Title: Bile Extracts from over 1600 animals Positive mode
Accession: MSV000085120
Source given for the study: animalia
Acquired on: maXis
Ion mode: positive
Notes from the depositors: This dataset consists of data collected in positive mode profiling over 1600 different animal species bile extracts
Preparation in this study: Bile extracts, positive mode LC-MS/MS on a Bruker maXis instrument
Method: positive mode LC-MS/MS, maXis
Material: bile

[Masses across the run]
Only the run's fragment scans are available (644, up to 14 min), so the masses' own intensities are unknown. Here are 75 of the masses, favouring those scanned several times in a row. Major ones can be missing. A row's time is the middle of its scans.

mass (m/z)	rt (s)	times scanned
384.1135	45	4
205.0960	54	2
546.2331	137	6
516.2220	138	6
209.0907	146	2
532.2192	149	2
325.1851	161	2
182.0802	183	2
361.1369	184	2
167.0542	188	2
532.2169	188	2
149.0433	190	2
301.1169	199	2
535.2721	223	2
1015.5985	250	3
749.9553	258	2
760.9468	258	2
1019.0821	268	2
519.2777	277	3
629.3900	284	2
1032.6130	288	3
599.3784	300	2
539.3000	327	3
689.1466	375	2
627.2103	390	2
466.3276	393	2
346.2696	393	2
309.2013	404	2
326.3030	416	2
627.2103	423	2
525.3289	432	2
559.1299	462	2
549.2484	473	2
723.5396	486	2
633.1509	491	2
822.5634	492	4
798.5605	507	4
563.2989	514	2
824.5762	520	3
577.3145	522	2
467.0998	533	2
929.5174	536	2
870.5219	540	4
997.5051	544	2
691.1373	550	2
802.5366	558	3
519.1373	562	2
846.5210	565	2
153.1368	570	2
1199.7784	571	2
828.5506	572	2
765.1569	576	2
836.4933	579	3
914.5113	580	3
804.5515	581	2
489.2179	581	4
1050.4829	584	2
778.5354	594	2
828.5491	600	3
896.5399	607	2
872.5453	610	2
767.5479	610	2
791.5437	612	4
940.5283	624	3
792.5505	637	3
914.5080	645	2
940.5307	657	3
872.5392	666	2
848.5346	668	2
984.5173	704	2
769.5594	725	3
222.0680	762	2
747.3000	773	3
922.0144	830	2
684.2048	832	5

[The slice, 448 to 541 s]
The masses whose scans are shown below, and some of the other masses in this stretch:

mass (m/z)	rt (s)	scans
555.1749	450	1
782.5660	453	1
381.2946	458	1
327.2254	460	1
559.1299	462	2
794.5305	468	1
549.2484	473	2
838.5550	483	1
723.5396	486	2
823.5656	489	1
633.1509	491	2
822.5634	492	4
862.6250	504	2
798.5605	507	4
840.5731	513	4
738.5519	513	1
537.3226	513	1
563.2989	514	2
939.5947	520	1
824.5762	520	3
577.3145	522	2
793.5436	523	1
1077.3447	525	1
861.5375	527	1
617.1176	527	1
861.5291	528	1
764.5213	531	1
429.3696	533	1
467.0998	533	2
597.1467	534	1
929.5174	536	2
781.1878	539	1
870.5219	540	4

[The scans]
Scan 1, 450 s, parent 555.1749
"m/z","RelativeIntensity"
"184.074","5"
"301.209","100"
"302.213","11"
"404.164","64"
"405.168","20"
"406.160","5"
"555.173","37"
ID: Formula candidates: C26H32N2NaO8S+ 0.29.

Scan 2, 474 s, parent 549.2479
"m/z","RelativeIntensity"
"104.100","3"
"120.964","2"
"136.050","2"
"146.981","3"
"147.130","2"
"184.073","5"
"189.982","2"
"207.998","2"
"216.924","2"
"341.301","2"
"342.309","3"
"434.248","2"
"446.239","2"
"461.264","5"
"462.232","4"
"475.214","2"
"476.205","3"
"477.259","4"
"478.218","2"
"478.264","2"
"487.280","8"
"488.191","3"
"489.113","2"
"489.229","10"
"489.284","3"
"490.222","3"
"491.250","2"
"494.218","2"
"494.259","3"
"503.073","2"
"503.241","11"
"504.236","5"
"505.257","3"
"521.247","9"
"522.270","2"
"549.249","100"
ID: Mass differences fit CO2 to 505.257, CH2O2 to 503.241.

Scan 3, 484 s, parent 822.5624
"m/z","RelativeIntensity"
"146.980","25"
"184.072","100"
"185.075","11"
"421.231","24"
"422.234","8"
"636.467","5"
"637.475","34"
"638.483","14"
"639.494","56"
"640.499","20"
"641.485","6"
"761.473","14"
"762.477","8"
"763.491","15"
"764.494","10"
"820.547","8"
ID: Tentatively the lipid PC 38:6;O (C46H80NO9P, [M+H]+).
Assigned peaks: 636.467 C37H67NO5P+; 763.491 C43H72O9P+

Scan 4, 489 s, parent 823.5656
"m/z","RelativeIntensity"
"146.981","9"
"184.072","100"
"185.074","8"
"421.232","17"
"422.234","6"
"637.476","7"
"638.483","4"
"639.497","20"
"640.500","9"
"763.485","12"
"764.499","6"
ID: Probably PC 38:6;O, C46H80NO9P, as [M+H]+. The selected precursor is its M+1 isotope peak.

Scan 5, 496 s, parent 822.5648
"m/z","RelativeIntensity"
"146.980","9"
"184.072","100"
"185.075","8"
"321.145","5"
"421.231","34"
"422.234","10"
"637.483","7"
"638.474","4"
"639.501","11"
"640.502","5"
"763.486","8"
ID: [M+H]+ of PC 38:6;O, C46H80NO9P.
Assigned peaks: 637.483 C41H65O5+; 763.486 C43H72O9P+

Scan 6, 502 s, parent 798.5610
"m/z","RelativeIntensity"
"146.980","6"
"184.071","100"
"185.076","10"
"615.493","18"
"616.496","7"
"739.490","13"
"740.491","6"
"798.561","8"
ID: Ion formula probably C44H81NO9P+. This scan alone may not settle the call.
Assigned peaks: 615.493 C39H67O5+; 739.490 C41H72O9P+; 798.561 C44H81NO9P+ precursor

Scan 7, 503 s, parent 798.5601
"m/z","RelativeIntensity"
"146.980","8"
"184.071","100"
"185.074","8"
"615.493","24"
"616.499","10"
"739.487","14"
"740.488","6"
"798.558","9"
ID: Ion formula probably C44H81NO9P+. This scan alone may not settle the call.
Assigned peaks: 615.493 C39H67O5+; 739.487 C41H72O9P+

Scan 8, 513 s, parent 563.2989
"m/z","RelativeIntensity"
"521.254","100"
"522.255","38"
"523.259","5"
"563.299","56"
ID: Formula candidates: C34H43O7+ 0.24; C29H48NaO7S+ 0.16.

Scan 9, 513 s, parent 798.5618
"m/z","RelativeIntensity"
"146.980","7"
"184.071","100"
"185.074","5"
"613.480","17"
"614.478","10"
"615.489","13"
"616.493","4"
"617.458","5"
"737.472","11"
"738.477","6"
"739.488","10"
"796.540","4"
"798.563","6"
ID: Probably PC 36:4;O, C44H80NO9P, as [M+H]+.
Assigned peaks: 739.488 C41H72O9P+; 798.563 C44H81NO9P+ precursor

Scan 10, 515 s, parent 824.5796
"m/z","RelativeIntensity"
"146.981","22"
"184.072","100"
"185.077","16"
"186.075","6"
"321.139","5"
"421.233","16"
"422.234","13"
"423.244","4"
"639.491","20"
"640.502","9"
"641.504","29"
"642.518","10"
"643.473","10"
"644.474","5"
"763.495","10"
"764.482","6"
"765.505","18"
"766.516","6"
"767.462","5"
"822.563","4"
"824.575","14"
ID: Ion formula probably C46H83NO9P+. This scan alone may not settle the call.
Assigned peaks: 765.505 C43H74O9P+; 824.575 C46H83NO9P+ precursor

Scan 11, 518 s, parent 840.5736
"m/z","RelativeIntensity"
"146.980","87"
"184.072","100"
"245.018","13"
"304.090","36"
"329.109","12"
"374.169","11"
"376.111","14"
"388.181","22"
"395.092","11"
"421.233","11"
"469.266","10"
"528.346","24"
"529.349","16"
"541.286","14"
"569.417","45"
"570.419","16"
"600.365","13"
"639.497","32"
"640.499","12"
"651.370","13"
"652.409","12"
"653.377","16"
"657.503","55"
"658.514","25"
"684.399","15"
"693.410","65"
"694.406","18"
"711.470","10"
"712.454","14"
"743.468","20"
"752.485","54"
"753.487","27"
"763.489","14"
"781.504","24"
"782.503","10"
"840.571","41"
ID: Tentatively CCCCCC=CCC(O)C(O)CCCCCCCC(=O)OCC(COP(=O)([O-])OCC[N+](C)(C)C)OC(=O)CCCCCCCCc1oc(CCCCC)c(C)c1C or a related isomer (C46H84NO11P, [M+H-H2O]+).
Assigned peaks: 245.018 C9H10O6P+; 374.169 C17H29NO6P+; 469.266 C25H42O6P+; 541.286 C28H46O8P+; 652.409 C32H63NO10P+; 653.377 C35H58O9P+; 711.470 C43H68O6P+; 712.454 C38H67NO9P+; 752.485 C41H71NO9P+; 763.489 C43H72O9P+; 840.571 C46H83NO10P+ precursor

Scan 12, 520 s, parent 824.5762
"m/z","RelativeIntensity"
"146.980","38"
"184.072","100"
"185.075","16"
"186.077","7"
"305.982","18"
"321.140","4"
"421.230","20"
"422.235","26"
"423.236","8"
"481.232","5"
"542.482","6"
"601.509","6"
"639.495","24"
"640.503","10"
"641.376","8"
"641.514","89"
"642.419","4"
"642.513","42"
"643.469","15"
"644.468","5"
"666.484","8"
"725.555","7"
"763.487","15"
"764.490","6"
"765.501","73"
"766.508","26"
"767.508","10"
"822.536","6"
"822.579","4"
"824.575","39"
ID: Ion formula probably C44H84NNaO9P+.
Assigned peaks: 146.980 C2H5NaO4P+; 481.232 C23H39NaO7P+; 641.376 C32H59NaO9P+; 765.501 C41H75NaO9P+; 824.575 C44H84NNaO9P+ precursor

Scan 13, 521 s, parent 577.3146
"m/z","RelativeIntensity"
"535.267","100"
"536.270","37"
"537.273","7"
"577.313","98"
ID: Formula candidates: C35H45O7+ 0.22. Mass differences fit C3H6 to 535.267.

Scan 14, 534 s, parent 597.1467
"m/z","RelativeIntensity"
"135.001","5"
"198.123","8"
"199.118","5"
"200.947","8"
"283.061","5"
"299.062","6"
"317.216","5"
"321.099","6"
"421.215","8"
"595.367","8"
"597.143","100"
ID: Reads as siloxane background ion. This scan alone may not settle the call.

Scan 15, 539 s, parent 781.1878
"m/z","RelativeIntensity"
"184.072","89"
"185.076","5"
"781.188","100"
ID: Reads as siloxane background ion. This scan alone may not settle the call.

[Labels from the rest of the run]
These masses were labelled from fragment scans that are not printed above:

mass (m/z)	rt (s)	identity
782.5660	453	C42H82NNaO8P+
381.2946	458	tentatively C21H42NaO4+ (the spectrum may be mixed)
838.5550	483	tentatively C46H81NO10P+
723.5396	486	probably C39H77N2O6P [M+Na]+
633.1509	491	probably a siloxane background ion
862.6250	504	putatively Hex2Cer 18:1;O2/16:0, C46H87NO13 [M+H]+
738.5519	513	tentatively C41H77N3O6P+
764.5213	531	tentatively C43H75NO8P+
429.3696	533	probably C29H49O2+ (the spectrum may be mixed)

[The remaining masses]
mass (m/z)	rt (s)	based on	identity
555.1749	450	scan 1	unknown
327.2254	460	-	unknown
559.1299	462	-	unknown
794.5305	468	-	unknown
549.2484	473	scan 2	unknown
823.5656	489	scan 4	perhaps an isotope peak of C46H81NO9P+
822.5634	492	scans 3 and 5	PC 38:6;O, C46H80NO9P [M+H]+
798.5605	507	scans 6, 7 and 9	likely PC 36:4;O, C44H80NO9P [M+H]+
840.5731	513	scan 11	tentatively CCCCCC=CCC(O)C(O)CCCCCCCC(=O)OCC(COP(=O)([O-])OCC[N+](C)(C)C)OC(=O)CCCCCCCCc1oc(CCCCC)c(C)c1C or an isomer, C46H84NO11P [M+H-H2O]+
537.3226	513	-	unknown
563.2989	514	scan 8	unknown
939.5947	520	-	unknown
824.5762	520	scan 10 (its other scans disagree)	tentatively C46H83NO9P+
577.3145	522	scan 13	unknown
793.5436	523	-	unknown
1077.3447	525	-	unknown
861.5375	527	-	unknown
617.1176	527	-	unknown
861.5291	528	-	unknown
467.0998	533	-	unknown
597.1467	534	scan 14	probably a siloxane background ion
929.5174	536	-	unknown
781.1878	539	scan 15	probably a siloxane background ion
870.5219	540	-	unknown